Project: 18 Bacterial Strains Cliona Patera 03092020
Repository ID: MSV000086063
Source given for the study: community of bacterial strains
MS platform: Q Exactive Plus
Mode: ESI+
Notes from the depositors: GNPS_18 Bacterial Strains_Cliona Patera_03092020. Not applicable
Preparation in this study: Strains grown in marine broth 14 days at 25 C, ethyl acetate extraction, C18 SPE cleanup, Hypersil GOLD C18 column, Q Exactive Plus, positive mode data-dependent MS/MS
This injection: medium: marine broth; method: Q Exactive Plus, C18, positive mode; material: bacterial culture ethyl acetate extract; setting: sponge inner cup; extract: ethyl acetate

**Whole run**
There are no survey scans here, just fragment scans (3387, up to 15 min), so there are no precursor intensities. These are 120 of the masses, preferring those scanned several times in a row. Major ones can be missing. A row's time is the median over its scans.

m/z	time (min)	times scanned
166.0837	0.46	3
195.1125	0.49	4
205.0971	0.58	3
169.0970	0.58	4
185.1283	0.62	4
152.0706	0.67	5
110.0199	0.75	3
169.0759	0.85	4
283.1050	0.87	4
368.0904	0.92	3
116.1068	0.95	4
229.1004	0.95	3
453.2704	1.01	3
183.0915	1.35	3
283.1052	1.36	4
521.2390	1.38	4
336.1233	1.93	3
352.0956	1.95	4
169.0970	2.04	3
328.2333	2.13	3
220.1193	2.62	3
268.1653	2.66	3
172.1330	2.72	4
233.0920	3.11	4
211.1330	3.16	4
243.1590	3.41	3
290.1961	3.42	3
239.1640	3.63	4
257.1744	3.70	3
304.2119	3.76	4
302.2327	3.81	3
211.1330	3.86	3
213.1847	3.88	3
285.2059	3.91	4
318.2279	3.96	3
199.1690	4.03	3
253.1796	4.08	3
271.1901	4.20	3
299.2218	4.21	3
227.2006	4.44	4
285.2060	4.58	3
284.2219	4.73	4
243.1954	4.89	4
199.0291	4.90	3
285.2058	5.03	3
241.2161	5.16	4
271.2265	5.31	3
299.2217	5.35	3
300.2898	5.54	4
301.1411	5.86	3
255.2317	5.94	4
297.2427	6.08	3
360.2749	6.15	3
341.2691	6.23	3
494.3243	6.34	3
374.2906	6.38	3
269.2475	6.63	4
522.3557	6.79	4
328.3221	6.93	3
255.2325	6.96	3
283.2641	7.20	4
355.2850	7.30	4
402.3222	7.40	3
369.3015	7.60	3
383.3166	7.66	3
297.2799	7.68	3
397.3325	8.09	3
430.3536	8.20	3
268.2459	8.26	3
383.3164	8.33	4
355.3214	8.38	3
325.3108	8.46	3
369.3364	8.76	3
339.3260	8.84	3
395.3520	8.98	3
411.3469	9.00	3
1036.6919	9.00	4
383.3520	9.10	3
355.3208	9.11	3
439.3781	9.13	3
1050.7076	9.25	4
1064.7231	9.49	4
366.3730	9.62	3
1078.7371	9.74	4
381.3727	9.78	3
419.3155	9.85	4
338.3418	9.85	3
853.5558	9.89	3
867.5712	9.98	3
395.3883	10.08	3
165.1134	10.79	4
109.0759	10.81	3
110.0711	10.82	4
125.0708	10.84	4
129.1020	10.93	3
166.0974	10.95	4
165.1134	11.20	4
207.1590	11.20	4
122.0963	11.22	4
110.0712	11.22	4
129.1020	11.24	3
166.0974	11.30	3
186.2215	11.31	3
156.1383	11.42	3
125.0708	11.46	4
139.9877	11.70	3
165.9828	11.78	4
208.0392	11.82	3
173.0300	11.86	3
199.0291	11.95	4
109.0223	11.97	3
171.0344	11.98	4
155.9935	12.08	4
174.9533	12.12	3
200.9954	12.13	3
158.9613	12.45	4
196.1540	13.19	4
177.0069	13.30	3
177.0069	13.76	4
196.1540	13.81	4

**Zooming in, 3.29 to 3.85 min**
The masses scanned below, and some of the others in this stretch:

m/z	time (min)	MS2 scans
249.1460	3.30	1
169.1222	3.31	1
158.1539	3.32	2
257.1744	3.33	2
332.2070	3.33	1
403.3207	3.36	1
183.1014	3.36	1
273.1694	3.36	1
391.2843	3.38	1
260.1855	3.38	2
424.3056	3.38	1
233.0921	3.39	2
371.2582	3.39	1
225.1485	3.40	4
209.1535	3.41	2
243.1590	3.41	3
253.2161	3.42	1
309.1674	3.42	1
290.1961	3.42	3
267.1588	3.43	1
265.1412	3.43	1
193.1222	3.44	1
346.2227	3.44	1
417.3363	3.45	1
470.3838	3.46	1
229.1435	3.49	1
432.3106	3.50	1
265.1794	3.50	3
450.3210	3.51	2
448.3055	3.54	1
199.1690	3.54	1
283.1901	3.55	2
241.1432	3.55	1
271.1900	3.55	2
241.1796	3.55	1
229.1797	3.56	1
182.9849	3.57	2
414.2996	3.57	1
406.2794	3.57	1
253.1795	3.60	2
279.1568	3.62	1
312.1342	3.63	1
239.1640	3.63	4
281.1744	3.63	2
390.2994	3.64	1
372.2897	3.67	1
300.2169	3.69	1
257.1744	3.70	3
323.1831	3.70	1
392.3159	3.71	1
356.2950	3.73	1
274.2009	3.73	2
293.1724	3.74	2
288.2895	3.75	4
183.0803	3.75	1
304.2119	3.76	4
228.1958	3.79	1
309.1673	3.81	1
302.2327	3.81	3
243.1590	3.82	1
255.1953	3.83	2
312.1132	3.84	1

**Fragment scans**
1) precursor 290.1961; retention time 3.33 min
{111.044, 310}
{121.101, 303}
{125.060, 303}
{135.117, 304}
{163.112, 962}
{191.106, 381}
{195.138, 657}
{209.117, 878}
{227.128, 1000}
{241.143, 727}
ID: Likely formula C14H24O5 ([M+NH4]+, ion C14H28NO5+). Estimated probability 0.97.
Annotated peaks: m/z 241.143 C13H21O4+; m/z 227.128 C12H19O4+; m/z 209.117 C12H17O3+; m/z 195.138 C12H19O2+; m/z 191.106 C12H15O2+; m/z 163.112 C11H15O+; m/z 135.117 C10H15+; m/z 125.060 C7H9O2+; m/z 121.101 C9H13+; m/z 111.044 C6H7O2+

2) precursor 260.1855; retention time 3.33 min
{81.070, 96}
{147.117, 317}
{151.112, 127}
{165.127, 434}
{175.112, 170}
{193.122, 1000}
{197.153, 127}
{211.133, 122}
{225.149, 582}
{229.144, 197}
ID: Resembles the [M+H]+ spectrum of a known compound (NC(CCCCCC(=O)O)CCCCC(=O)O, m/z 246.1700); the precursor differs by +CH2. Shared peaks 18, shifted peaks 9. That gives C13H25NO4 ([M+H]+). The formula is firmer than the structure.
Annotated peaks: m/z 229.144 C12H21O4+ (CH5N lost); m/z 225.149 C13H21O3+ (H2O + NH3 lost); m/z 211.133 C12H19O3+; m/z 193.122 C12H17O2+; m/z 175.112 C12H15O+; m/z 165.127 C11H17O+; m/z 151.112 C10H15O+; m/z 147.117 C11H15+; m/z 81.070 C6H9+ (C7H17NO4 lost)

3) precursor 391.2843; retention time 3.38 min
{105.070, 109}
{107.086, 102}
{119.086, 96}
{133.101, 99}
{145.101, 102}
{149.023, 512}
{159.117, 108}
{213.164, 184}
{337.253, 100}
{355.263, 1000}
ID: Composition C24H39O4+; not identified further. Estimated probability 1.00. Class: Steroids and steroid derivatives.
Ranked candidates for C24H38O4 [M+H]+: 11% CC(CCC(=O)O)C1CCC2C3CC(=O)C4CC(O)CCC4(C)C3CCC12C; 6% 3beta-Hydroxy-11-oxo-5beta-cholan-24-oic Acid, CC(CCC(=O)O)C1CCC2C3CCC4CC(O)CCC4(C)C3C(=O)CC12C; 6% 3beta,7beta-Dihydroxychol-5-en-24-oic Acid, CC(CCC(=O)O)C1CCC2C3C(O)C=C4CC(O)CCC4(C)C3CCC12C; 5% 3alpha,12beta-Dihydroxy-5beta-chol-9(11)-en-24-oic Acid, CC(CCC(=O)O)C1CCC2C3CCC4CC(O)CCC4(C)C3=CC(O)C12C; 3% CC(CCC(=O)O)C1CCC2C3C4OC4C4CC(O)CCC4(C)C3CCC12C; 69% something else
Annotated peaks: m/z 355.263 C24H35O2+ (2 H2O lost); m/z 337.253 C24H33O+ (3 H2O lost); m/z 213.164 C16H21+ (C8H18O4 lost); m/z 159.117 C12H15+; m/z 149.023 C8H5O3+; m/z 145.101 C11H13+; m/z 133.101 C10H13+; m/z 119.086 C9H11+; m/z 107.086 C8H11+; m/z 105.070 C8H9+

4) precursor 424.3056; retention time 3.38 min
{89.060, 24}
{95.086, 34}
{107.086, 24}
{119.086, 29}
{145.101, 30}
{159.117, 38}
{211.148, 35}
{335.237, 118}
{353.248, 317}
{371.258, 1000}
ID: Composition C24H42NO5+; not identified further. Estimated probability 1.00. Class: Steroids and steroid derivatives.
Annotated peaks: m/z 371.258 C24H35O3+ (2 H2O + NH3 lost); m/z 353.248 C24H33O2+; m/z 335.237 C24H31O+

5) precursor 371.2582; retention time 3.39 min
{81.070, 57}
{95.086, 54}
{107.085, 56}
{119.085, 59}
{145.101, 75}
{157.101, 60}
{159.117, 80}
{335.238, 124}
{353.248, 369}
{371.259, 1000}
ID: Composition C24H35O3+; not identified further. Estimated probability 1.00. Class: Steroids and steroid derivatives. May be an in-source fragment.
Annotated peaks: m/z 371.259 precursor; m/z 353.248 C24H33O2+ (H2O lost); m/z 335.238 C24H31O+ (2 H2O lost); m/z 159.117 C12H15+; m/z 157.101 C12H13+; m/z 145.101 C11H13+; m/z 119.085 C9H11+; m/z 107.085 C8H11+; m/z 95.086 C7H11+; m/z 81.070 C6H9+

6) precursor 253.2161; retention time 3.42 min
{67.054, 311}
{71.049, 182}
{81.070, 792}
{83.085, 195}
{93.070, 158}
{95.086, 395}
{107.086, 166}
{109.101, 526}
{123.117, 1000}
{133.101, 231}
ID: Composition C16H29O2+; not identified further. Estimated probability 0.97.
Annotated peaks: m/z 133.101 C10H13+; m/z 123.117 C9H15+ (C7H14O2 lost); m/z 109.101 C8H13+ (C8H16O2 lost); m/z 107.086 C8H11+ (C8H18O2 lost); m/z 95.086 C7H11+ (C9H18O2 lost); m/z 93.070 C7H9+ (C9H20O2 lost); m/z 83.085 C6H11+ (C10H18O2 lost); m/z 81.070 C6H9+ (C10H20O2 lost); m/z 71.049 C4H7O+ (C12H22O lost); m/z 67.054 C5H7+ (C11H22O2 lost)

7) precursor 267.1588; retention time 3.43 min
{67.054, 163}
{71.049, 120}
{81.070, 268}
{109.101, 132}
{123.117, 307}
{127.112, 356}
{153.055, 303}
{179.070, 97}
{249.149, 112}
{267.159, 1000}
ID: Composition C15H23O4+; not identified further. Estimated probability 1.00.
Annotated peaks: m/z 267.159 precursor; m/z 249.149 C15H21O3+ (H2O lost); m/z 179.070 C10H11O3+ (C5H12O lost); m/z 153.055 C8H9O3+ (C7H14O lost); m/z 127.112 C8H15O+ (C7H8O3 lost); m/z 123.117 C9H15+ (C6H8O4 lost); m/z 109.101 C8H13+ (C7H10O4 lost); m/z 81.070 C6H9+ (C9H14O4 lost); m/z 71.049 C4H7O+ (C11H16O3 lost); m/z 67.054 C5H7+

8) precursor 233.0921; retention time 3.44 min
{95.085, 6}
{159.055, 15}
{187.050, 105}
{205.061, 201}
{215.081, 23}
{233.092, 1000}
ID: [M+H]+ of C12H12N2O3: nalidixic acid, CCn1cc(C(=O)O)c(=O)c2ccc(C)nc21. Estimated probability 0.93. Class: Diazanaphthalenes.
Ranked candidates for C12H12N2O3 [M+H]+: 93% nalidixic acid, CCn1cc(C(=O)O)c(=O)c2ccc(C)nc21; 7% something else
Annotated peaks: m/z 233.092 precursor; m/z 215.081 C12H11N2O2+ (H2O lost); m/z 205.061 C10H9N2O3+ (C2H4 lost); m/z 187.050 C10H7N2O2+ (C2H6O lost); m/z 159.055 C9H7N2O+ (C3H6O2 lost)

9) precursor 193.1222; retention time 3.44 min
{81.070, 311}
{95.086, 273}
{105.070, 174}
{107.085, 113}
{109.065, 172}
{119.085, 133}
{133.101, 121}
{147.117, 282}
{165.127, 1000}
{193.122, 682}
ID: Composition C12H17O2+; not identified further. Estimated probability 1.00.
Annotated peaks: m/z 193.122 precursor; m/z 165.127 C11H17O+ (CO lost); m/z 147.117 C11H15+ (CH2O2 lost); m/z 133.101 C10H13+ (C2H4O2 lost); m/z 119.085 C9H11+ (C3H6O2 lost); m/z 109.065 C7H9O+ (C5H8O lost); m/z 107.085 C8H11+ (C4H6O2 lost); m/z 105.070 C8H9+ (C4H8O2 lost); m/z 95.086 C7H11+ (C5H6O2 lost); m/z 81.070 C6H9+ (C6H8O2 lost)

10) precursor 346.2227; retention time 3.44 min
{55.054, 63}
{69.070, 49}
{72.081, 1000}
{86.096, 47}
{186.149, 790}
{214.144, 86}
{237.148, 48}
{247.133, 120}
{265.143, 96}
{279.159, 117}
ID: Ion formula probably C17H32NO6+. Estimated probability 0.69.
Annotated peaks: m/z 279.159 C16H23O4+; m/z 265.143 C15H21O4+; m/z 247.133 C15H19O3+; m/z 237.148 C14H21O3+; m/z 214.144 C11H20NO3+ (C6H12O3 lost); m/z 186.149 C10H20NO2+ (C7H12O4 lost); m/z 86.096 C5H12N+; m/z 72.081 C4H10N+; m/z 69.070 C5H9+; m/z 55.054 C4H7+

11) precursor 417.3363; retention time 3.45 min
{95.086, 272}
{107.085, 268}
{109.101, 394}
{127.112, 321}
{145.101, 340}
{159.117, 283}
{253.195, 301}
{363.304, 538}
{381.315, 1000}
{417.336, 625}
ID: Composition C27H45O3+; not identified further. Estimated probability 1.00. Class: Steroids and steroid derivatives.
Annotated peaks: m/z 417.336 precursor; m/z 381.315 C27H41O+ (2 H2O lost); m/z 363.304 C27H39+ (3 H2O lost); m/z 159.117 C12H15+; m/z 145.101 C11H13+; m/z 127.112 C8H15O+; m/z 109.101 C8H13+; m/z 107.085 C8H11+; m/z 95.086 C7H11+

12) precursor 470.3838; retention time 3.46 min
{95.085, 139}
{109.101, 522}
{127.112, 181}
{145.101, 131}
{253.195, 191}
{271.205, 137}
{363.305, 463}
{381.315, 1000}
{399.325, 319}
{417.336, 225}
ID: Likely formula C27H48O5 ([M+NH4]+, ion C27H52NO5+). Estimated probability 0.96. Class: Steroids and steroid derivatives.
Ranked candidates for C27H48O5 [M+NH4]+: 14% 5beta-Bufol, CC(CCCC(C)(O)CO)C1CCC2C3C(O)CC4CC(O)CCC4(C)C3CC(O)C12C; 8% 5b-Cholestane-3a,7a,12a,24,25-pentol, CC(CCC(O)C(C)(C)O)C1CCC2C3C(O)CC4CC(O)CCC4(C)C3CC(O)C12C; 5% 5b-Cholestane-3a,7a,12a,23R,25-pentol, CC(CC(O)CC(C)(C)O)C1CCC2C3C(O)CC4CC(O)CCC4(C)C3CC(O)C12C; 4% 5beta-cholestane-3alpha,7alpha,12alpha,24,26-pentol, CC(CO)C(O)CCC(C)C1CCC2C3C(O)CC4CC(O)CCC4(C)C3CC(O)C12C; 69% something else
Annotated peaks: m/z 417.336 C27H45O3+ (2 H2O + NH3 lost); m/z 399.325 C27H43O2+; m/z 381.315 C27H41O+; m/z 253.195 C19H25+; m/z 145.101 C11H13+; m/z 127.112 C8H15O+; m/z 109.101 C8H13+; m/z 95.085 C7H11+

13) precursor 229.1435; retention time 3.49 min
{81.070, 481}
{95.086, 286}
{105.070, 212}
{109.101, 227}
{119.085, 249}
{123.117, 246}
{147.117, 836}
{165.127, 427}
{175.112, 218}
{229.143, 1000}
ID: C12H20O4, seen as [M+H]+: FA 12:2;O2. Class: fatty acid.
Annotated peaks: m/z 229.143 precursor; m/z 175.112 C12H15O+ (3 H2O lost); m/z 165.127 C11H17O+ (CH2O2 + H2O lost); m/z 147.117 C11H15+; m/z 123.117 C9H15+ (C3H6O4 lost); m/z 119.085 C9H11+; m/z 109.101 C8H13+ (C4H8O4 lost); m/z 105.070 C8H9+; m/z 95.086 C7H11+ (C5H10O4 lost); m/z 81.070 C6H9+ (C6H12O4 lost)

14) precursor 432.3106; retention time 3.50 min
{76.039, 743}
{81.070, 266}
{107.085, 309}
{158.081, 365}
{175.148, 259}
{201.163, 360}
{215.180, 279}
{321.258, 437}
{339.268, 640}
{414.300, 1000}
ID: [M+H-H2O]+ of Glycoursodeoxycholic acid (C26H43NO5); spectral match. CC(CCC(=O)NCC(=O)O)C1CCC2C3C(O)CC4CC(O)CCC4(C)C3CCC12C.
Annotated peaks: m/z 414.300 C26H40NO3+ (H2O lost); m/z 339.268 C24H35O+ (C2H7NO3 lost); m/z 321.258 C24H33+; m/z 215.180 C16H23+; m/z 201.163 C15H21+; m/z 175.148 C13H19+; m/z 158.081 C7H12NO3+ (*C(C)CCC(=O)NCC(=O)O); m/z 107.085 C8H11+; m/z 81.070 C6H9+; m/z 76.039 C2H6NO2+

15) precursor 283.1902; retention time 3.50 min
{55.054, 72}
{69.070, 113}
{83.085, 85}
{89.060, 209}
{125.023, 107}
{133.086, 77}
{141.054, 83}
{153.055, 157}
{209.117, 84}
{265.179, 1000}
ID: Likely formula C16H26O4 ([M+H]+, ion C16H27O4+). Estimated probability 0.99.
Annotated peaks: m/z 265.179 C16H25O3+ (H2O lost); m/z 209.117 C12H17O3+ (C4H10O lost); m/z 153.055 C8H9O3+ (C8H18O lost); m/z 141.054 C7H9O3+ (C9H18O lost); m/z 125.023 C6H5O3+ (C10H22O lost); m/z 83.085 C6H11+; m/z 69.070 C5H9+; m/z 55.054 C4H7+

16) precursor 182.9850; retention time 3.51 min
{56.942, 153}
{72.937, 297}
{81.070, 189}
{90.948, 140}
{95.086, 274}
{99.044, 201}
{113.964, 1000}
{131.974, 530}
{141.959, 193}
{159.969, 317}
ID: Likely inorganic or metal-containing ion. A better scan would help confirm this. Estimated probability 0.78.

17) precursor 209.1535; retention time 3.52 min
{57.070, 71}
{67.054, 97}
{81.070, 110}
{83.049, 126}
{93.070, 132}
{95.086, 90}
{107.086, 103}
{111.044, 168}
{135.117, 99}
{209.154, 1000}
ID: Composition C13H21O2+; not identified further. Estimated probability 1.00.
Annotated peaks: m/z 209.154 precursor; m/z 135.117 C10H15+ (C3H6O2 lost); m/z 111.044 C6H7O2+ (C7H14 lost); m/z 107.086 C8H11+ (C5H10O2 lost); m/z 95.086 C7H11+ (C6H10O2 lost); m/z 93.070 C7H9+ (C6H12O2 lost); m/z 83.049 C5H7O+ (C8H14O lost); m/z 81.070 C6H9+ (C7H12O2 lost); m/z 67.054 C5H7+ (C8H14O2 lost); m/z 57.070 C4H9+ (C9H12O2 lost)

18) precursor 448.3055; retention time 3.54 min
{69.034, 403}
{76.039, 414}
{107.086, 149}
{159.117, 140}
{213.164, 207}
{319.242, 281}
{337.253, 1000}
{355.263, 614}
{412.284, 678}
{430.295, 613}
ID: Composition C26H42NO5+; not identified further. Estimated probability 1.00. Class: Steroids and steroid derivatives.
Annotated peaks: m/z 430.295 C26H40NO4+ (H2O lost); m/z 412.284 C26H38NO3+ (2 H2O lost); m/z 355.263 C24H35O2+ (C2H7NO3 lost); m/z 337.253 C24H33O+; m/z 319.242 C24H31+; m/z 213.164 C16H21+; m/z 159.117 C12H15+; m/z 107.086 C8H11+; m/z 76.039 C2H6NO2+; m/z 69.034 C4H5O+

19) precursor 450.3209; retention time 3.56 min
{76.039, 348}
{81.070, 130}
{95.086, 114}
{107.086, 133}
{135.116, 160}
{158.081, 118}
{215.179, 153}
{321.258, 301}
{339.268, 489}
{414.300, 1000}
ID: Comes out with scan 14, and together they fit one molecule, C26H43NO5, as [M+H-H2O]+ there and [M+H]+ here. Glycoursodeoxycholic acid, CC(CCC(=O)NCC(=O)O)C1CCC2C3C(O)CC4CC(O)CCC4(C)C3CCC12C or a close isomer (C26H43NO5, [M+H]+). Estimated probability 0.96.
Annotated peaks: m/z 414.300 C26H40NO3+ (2 H2O lost); m/z 339.268 C24H35O+; m/z 321.258 C24H33+; m/z 215.179 C16H23+; m/z 158.081 C7H12NO3+; m/z 135.116 C10H15+; m/z 107.086 C8H11+; m/z 95.086 C7H11+; m/z 81.070 C6H9+; m/z 76.039 C2H6NO2+

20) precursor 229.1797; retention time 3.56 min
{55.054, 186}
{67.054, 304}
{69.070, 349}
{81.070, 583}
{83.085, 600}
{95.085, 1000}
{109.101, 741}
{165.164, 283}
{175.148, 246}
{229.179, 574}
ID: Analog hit: FA 18:2;O | [M+H]+ | delta -68.0626 | -C5H8. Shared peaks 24, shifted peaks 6. Ion C13H25O3+, neutral C13H24O3. Treat the relationship as a lead only.
Annotated peaks: m/z 229.179 precursor; m/z 175.148 C13H19+ (3 H2O lost); m/z 109.101 C8H13+ (C5H12O3 lost); m/z 95.085 C7H11+ (C6H14O3 lost); m/z 83.085 C6H11+ (C7H14O3 lost); m/z 81.070 C6H9+ (C7H16O3 lost); m/z 69.070 C5H9+ (C8H16O3 lost); m/z 67.054 C5H7+ (C8H18O3 lost); m/z 55.054 C4H7+ (C9H18O3 lost)

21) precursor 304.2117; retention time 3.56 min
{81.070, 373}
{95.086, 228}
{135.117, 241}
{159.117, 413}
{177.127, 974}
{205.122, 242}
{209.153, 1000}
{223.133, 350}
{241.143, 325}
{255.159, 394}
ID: Likely formula C15H26O5 ([M+NH4]+, ion C15H30NO5+). Estimated probability 0.98.
Annotated peaks: m/z 255.159 C14H23O4+; m/z 241.143 C13H21O4+; m/z 223.133 C13H19O3+; m/z 209.153 C13H21O2+; m/z 205.122 C13H17O2+; m/z 177.127 C12H17O+; m/z 159.117 C12H15+; m/z 135.117 C10H15+; m/z 95.086 C7H11+; m/z 81.070 C6H9+

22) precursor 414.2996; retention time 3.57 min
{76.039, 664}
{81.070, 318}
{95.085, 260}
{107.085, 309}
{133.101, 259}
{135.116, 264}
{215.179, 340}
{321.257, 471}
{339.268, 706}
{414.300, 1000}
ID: Comes out with scan 14, and the two masses fit one molecule, C26H43NO5, as [M+H-H2O]+ there and [M+H-2H2O]+ here. That would make the ion C26H40NO3+.
Annotated peaks: m/z 414.300 precursor; m/z 339.268 C24H35O+ (C2H5NO2 lost); m/z 321.257 C24H33+ (C2H7NO3 lost); m/z 215.179 C16H23+ (C10H17NO3 lost); m/z 135.116 C10H15+; m/z 133.101 C10H13+; m/z 107.085 C8H11+; m/z 95.085 C7H11+; m/z 81.070 C6H9+; m/z 76.039 C2H6NO2+

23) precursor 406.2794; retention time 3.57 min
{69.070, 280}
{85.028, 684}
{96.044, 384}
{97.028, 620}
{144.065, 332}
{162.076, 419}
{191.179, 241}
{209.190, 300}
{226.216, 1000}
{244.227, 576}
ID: Likely formula C20H39NO7 ([M+H]+, ion C20H40NO7+). Estimated probability 0.97.
Ranked candidates for C20H39NO7 [M+H]+: 14% CCCCCCCCCCCC(O)CC(=O)NC1OC(CO)C(O)C(O)C1O (in silico); 6% CCCCCCCCCCCC(O)CC(=O)NC(C=O)C(O)C(O)C(O)CO; 3% CCCCCCCCCCCCC(O)C(=O)NC1OC(CO)C(O)C(O)C1O (in silico); 77% something else
Annotated peaks: m/z 244.227 C14H30NO2+ (C6H10O5 lost); m/z 226.216 C14H28NO+ (C6H12O6 lost); m/z 209.190 C14H25O+ (C6H15NO6 lost); m/z 191.179 C14H23+; m/z 162.076 C6H12NO4+; m/z 144.065 C6H10NO3+; m/z 97.028 C5H5O2+; m/z 96.044 C5H6NO+; m/z 85.028 C4H5O2+; m/z 69.070 C5H9+

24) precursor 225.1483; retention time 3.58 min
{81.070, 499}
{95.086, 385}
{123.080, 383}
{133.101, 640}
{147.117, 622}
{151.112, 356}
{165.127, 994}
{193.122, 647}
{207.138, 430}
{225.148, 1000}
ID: Composition C13H21O3+; not identified further. Estimated probability 1.00.
Annotated peaks: m/z 225.148 precursor; m/z 207.138 C13H19O2+ (H2O lost); m/z 193.122 C12H17O2+ (CH4O lost); m/z 165.127 C11H17O+ (C2H4O2 lost); m/z 151.112 C10H15O+ (C3H6O2 lost); m/z 147.117 C11H15+ (C2H6O3 lost); m/z 133.101 C10H13+ (C3H8O3 lost); m/z 123.080 C8H11O+ (C5H10O2 lost); m/z 95.086 C7H11+ (C6H10O3 lost); m/z 81.070 C6H9+ (C7H12O3 lost)

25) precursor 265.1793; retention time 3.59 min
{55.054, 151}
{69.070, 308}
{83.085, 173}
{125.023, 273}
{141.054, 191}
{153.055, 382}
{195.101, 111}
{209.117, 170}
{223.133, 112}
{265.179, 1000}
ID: Appears at about the same time as scan 15, and together they fit one molecule, C16H26O4, as [M+H]+ there and [M+H-H2O]+ here. The ion is then C16H25O3+.
Annotated peaks: m/z 265.179 precursor; m/z 223.133 C13H19O3+ (C3H6 lost); m/z 209.117 C12H17O3+ (C4H8 lost); m/z 195.101 C11H15O3+ (C5H10 lost); m/z 153.055 C8H9O3+ (C8H16 lost); m/z 141.054 C7H9O3+ (C9H16 lost); m/z 125.023 C6H5O3+ (C10H20 lost); m/z 83.085 C6H11+ (C10H14O3 lost); m/z 69.070 C5H9+ (C11H16O3 lost); m/z 55.054 C4H7+

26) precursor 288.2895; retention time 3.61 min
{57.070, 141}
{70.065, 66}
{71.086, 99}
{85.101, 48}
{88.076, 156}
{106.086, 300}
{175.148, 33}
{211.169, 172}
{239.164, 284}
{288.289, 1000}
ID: Composition C17H38NO2+; not identified further. Estimated probability 0.99.
Annotated peaks: m/z 288.289 precursor; m/z 85.101 C6H13+; m/z 71.086 C5H11+; m/z 57.070 C4H9+

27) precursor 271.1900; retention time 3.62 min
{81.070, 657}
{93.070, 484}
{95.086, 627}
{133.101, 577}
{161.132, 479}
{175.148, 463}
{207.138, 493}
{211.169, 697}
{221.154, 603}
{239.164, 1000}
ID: Likely formula C15H26O4 ([M+H]+, ion C15H27O4+). Estimated probability 0.92.
Annotated peaks: m/z 239.164 C14H23O3+ (CH4O lost); m/z 221.154 C14H21O2+; m/z 211.169 C13H23O2+ (C2H4O2 lost); m/z 207.138 C13H19O2+; m/z 175.148 C13H19+; m/z 161.132 C12H17+; m/z 133.101 C10H13+; m/z 95.086 C7H11+ (C8H16O4 lost); m/z 93.070 C7H9+ (C8H18O4 lost); m/z 81.070 C6H9+ (C9H18O4 lost)

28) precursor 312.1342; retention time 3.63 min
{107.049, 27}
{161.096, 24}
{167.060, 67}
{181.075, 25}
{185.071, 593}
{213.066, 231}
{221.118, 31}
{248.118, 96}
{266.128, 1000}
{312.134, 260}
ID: Likely formula C17H17N3O3 ([M+H]+, ion C17H18N3O3+). Estimated probability 1.00.
Ranked candidates for C17H17N3O3 [M+H]+: 31% CC(C)C(NC(=O)c1cc2c(cn1)[nH]c1ccccc12)C(=O)O; 9% CC(C)C(NC(=O)c1nccc2c1[nH]c1ccccc12)C(=O)O (in silico); 60% something else
Annotated peaks: m/z 312.134 precursor; m/z 266.128 C16H16N3O+ (CH2O2 lost); m/z 248.118 C16H14N3+ (CH2O2 + H2O lost); m/z 213.066 C12H9N2O2+ (C5H9NO lost); m/z 185.071 C11H9N2O+ (C6H9NO2 lost); m/z 167.060 C11H7N2+ (C6H11NO3 lost)

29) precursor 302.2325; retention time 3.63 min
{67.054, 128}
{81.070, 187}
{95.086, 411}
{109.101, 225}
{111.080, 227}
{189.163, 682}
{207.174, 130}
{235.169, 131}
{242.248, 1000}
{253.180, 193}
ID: Composition C16H32NO4+; not identified further. Estimated probability 1.00.
Annotated peaks: m/z 253.180 C15H25O3+; m/z 235.169 C15H23O2+; m/z 207.174 C14H23O+; m/z 189.163 C14H21+; m/z 111.080 C7H11O+ (C9H21NO3 lost); m/z 109.101 C8H13+ (C8H19NO4 lost); m/z 95.086 C7H11+; m/z 81.070 C6H9+; m/z 67.054 C5H7+

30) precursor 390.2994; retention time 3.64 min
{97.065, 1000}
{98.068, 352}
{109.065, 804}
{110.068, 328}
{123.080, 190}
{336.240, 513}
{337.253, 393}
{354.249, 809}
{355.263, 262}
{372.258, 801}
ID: Ion formula probably C24H40NO3+. Estimated probability 0.87. Class: Steroids and steroid derivatives. A better scan would help confirm this.
Annotated peaks: m/z 355.263 C24H35O2+ (H2O + NH3 lost); m/z 337.253 C24H33O+ (2 H2O + NH3 lost); m/z 123.080 C8H11O+; m/z 109.065 C7H9O+; m/z 97.065 C6H9O+

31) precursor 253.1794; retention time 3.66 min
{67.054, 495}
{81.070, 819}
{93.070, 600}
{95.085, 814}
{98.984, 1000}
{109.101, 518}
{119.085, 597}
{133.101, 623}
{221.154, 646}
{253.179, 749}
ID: Appears at about the same time as scan 27, and together they fit one molecule, C15H26O4, as [M+H]+ there and [M+H-H2O]+ here. The ion is then C15H25O3+.
Annotated peaks: m/z 253.179 precursor; m/z 221.154 C14H21O2+ (CH4O lost); m/z 133.101 C10H13+ (C5H12O3 lost); m/z 119.085 C9H11+ (C6H14O3 lost); m/z 109.101 C8H13+ (C7H12O3 lost); m/z 95.085 C7H11+ (C8H14O3 lost); m/z 93.070 C7H9+ (C8H16O3 lost); m/z 81.070 C6H9+ (C9H16O3 lost); m/z 67.054 C5H7+ (C10H18O3 lost)

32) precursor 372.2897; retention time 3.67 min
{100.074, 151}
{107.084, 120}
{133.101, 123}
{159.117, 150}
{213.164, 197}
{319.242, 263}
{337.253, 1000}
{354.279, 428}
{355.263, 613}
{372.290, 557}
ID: Level 3: related to the [M+H-2H2O]+ ion of glycocholic acid, CC(CCC(O)=NCC(=O)O)C1CCC2C3C(O)CC4CC(O)CCC4(C)C3CC(O)C12C, with -C2H2O2 (-58.0055 Da). (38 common, 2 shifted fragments) Ion formula C24H38NO2+. The link is tentative.
Annotated peaks: m/z 372.290 precursor; m/z 354.279 C24H36NO+ (H2O lost); m/z 337.253 C24H33O+ (H2O + NH3 lost); m/z 319.242 C24H31+ (2 H2O + NH3 lost); m/z 213.164 C16H21+ (C8H17NO2 lost); m/z 159.117 C12H15+; m/z 133.101 C10H13+

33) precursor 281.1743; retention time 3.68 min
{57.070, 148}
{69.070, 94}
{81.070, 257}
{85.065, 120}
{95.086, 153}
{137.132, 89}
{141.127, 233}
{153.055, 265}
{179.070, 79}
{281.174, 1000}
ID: Likely formula C16H24O4 ([M+H]+, ion C16H25O4+). Estimated probability 0.83.
Ranked candidates for C16H24O4 [M+H]+: 14% CCCCC(=O)CCCCCc1cc(OC)cc(=O)o1 (in silico); 7% COc1cc(=O)cc(C(C)=CC(C)CC(C)CCO)o1; 79% something else
Annotated peaks: m/z 281.174 precursor; m/z 179.070 C10H11O3+ (C6H14O lost); m/z 153.055 C8H9O3+ (C8H16O lost); m/z 141.127 C9H17O+ (C7H8O3 lost); m/z 137.132 C10H17+ (C6H8O4 lost); m/z 95.086 C7H11+ (C9H14O4 lost); m/z 85.065 C5H9O+ (C11H16O3 lost); m/z 81.070 C6H9+; m/z 69.070 C5H9+; m/z 57.070 C4H9+

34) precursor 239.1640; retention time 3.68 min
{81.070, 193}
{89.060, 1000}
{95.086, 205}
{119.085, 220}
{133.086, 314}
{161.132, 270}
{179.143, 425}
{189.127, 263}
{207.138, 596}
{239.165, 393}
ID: Composition C14H23O3+; not identified further. Estimated probability 1.00.
Annotated peaks: m/z 239.165 precursor; m/z 207.138 C13H19O2+ (CH4O lost); m/z 189.127 C13H17O+; m/z 179.143 C12H19O+ (C2H4O2 lost); m/z 161.132 C12H17+ (C2H6O3 lost); m/z 119.085 C9H11+ (C5H12O3 lost); m/z 95.086 C7H11+ (C7H12O3 lost); m/z 81.070 C6H9+ (C8H14O3 lost)

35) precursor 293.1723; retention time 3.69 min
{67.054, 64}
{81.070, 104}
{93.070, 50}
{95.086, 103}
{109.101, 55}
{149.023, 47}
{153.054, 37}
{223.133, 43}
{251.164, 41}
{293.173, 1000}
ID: Tentatively the lipid FA 14:2;O2 methyl ester (C15H26O4, [M+Na]+). Estimated probability 0.53.
Annotated peaks: m/z 293.173 precursor; m/z 251.164 C15H23O3+; m/z 223.133 C13H19O3+; m/z 153.054 C8H9O3+; m/z 109.101 C8H13+ (C7H13NaO4 lost); m/z 95.086 C7H11+ (C8H15NaO4 lost); m/z 93.070 C7H9+; m/z 81.070 C6H9+; m/z 67.054 C5H7+

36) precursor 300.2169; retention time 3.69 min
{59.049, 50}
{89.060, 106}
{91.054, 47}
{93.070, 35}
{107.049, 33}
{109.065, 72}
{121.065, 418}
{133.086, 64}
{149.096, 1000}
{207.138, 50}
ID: Likely formula C16H26O4 ([M+NH4]+, ion C16H30NO4+). Estimated probability 0.95.
Annotated peaks: m/z 207.138 C13H19O2+; m/z 149.096 C10H13O+; m/z 121.065 C8H9O+; m/z 109.065 C7H9O+ (C9H21NO3 lost); m/z 91.054 C7H7+; m/z 59.049 C3H7O+

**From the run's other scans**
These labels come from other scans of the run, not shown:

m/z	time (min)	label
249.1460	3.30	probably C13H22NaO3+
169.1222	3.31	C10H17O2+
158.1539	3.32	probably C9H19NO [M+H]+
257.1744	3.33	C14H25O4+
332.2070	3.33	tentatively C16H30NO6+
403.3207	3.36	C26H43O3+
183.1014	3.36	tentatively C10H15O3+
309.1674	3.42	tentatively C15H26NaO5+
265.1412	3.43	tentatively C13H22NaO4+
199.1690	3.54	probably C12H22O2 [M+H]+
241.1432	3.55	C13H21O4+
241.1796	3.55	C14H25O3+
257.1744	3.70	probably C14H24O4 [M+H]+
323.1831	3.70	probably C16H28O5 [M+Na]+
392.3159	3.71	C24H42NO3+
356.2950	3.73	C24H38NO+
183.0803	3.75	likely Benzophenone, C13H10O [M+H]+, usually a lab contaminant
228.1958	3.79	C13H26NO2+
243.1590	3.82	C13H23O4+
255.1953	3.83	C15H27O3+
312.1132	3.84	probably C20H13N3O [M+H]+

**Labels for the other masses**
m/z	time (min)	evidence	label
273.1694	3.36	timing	probably [M+H]+ of the molecule that gives 290.1961 (C14H24O5)
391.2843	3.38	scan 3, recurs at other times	C24H39O4+ (perhaps background, or a peak's tail)
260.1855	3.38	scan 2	probably C13H25NO4 [M+H]+
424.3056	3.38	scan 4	C24H42NO5+
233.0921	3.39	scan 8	nalidixic acid, C12H12N2O3 [M+H]+
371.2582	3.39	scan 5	C24H35O3+
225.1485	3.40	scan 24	C13H21O3+
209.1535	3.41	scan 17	C13H21O2+
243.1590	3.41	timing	probably [M+H-NH3]+ of the molecule that gives 260.1855 (C13H25NO4)
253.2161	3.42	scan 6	C16H29O2+
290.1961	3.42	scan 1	probably C14H24O5 [M+NH4]+
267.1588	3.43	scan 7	C15H23O4+
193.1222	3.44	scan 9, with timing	probably [M+H-2H2O]+ of the molecule that gives 229.1435 (putatively FA 12:2;O2)
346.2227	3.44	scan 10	tentatively C17H32NO6+
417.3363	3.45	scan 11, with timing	probably [M+H-2H2O]+ of the molecule that gives 470.3838 (C27H48O5)
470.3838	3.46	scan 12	probably C27H48O5 [M+NH4]+
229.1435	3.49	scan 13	putatively FA 12:2;O2, C12H20O4 [M+H]+
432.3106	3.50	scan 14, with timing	probably [M+H-H2O]+ of the molecule that gives 450.3210 (Glycoursodeoxycholic acid or an isomer)
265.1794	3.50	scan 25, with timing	probably [M+H-H2O]+ of the molecule that gives 283.1901 (C16H26O4)
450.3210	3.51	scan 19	Glycoursodeoxycholic acid or an isomer, C26H43NO5 [M+H]+
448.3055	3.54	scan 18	C26H42NO5+
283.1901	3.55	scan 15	probably C16H26O4 [M+H]+
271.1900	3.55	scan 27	probably C15H26O4 [M+H]+
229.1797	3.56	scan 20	probably C13H24O3 [M+H]+
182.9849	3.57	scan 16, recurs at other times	probably an inorganic or metal-containing ion (perhaps background, or a peak's tail)
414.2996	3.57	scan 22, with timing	probably [M+H-2H2O]+ of the molecule that gives 450.3210 (Glycoursodeoxycholic acid or an isomer)
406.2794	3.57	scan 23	probably C20H39NO7 [M+H]+
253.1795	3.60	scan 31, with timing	probably [M+H-H2O]+ of the molecule that gives 271.1900 (C15H26O4)
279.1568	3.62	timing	probably [M+Na]+ of the molecule that gives 257.1744 (C14H24O4)
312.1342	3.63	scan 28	probably C17H17N3O3 [M+H]+
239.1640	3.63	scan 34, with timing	probably [M+H-H2O]+ of the molecule that gives 257.1744 (C14H24O4)
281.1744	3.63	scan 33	probably C16H24O4 [M+H]+
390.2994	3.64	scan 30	tentatively C24H40NO3+
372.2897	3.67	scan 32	C24H38NO2+
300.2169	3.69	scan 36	probably C16H26O4 [M+NH4]+
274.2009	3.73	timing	probably [M+NH4]+ of the molecule that gives 257.1744 (C14H24O4)
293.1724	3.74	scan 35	tentatively FA 14:2;O2 methyl ester, C15H26O4 [M+Na]+
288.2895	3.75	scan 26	C17H38NO2+
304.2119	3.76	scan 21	probably C15H26O5 [M+NH4]+
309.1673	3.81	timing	probably [M+Na]+ of the molecule that gives 304.2119 (C15H26O5)
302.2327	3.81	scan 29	C16H32NO4+

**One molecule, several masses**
- At 3.38 min, 2 masses probably come from one molecule, C13H25NO4: 260.1855 [M+H]+ and 243.1590 [M+H-NH3]+.
- At 3.42 min, 2 masses probably come from one molecule, C14H24O5: 290.1961 [M+NH4]+ and 273.1694 [M+H]+.
- At 3.46 min, 2 masses probably come from one molecule, C27H48O5: 470.3838 [M+NH4]+ and 417.3363 [M+H-2H2O]+.
- At 3.49 min, 2 masses probably come from one molecule, putatively FA 12:2;O2 (C12H20O4): 229.1435 [M+H]+ and 193.1222 [M+H-2H2O]+.
- At 3.51 min, 3 masses probably come from one molecule, Glycoursodeoxycholic acid or an isomer (C26H43NO5): 450.3210 [M+H]+, 432.3106 [M+H-H2O]+ and 414.2996 [M+H-2H2O]+.
- At 3.55 min, 2 masses probably come from one molecule, C16H26O4: 283.1901 [M+H]+ and 265.1794 [M+H-H2O]+.
- At 3.55 min, 2 masses probably come from one molecule, C15H26O4: 271.1900 [M+H]+ and 253.1795 [M+H-H2O]+.
- At 3.70 min, 4 masses probably come from one molecule, C14H24O4: 257.1744 [M+H]+, 279.1568 [M+Na]+, 274.2009 [M+NH4]+ and 239.1640 [M+H-H2O]+.
- At 3.76 min, 2 masses probably come from one molecule, C15H26O5: 304.2119 [M+NH4]+ and 309.1673 [M+Na]+.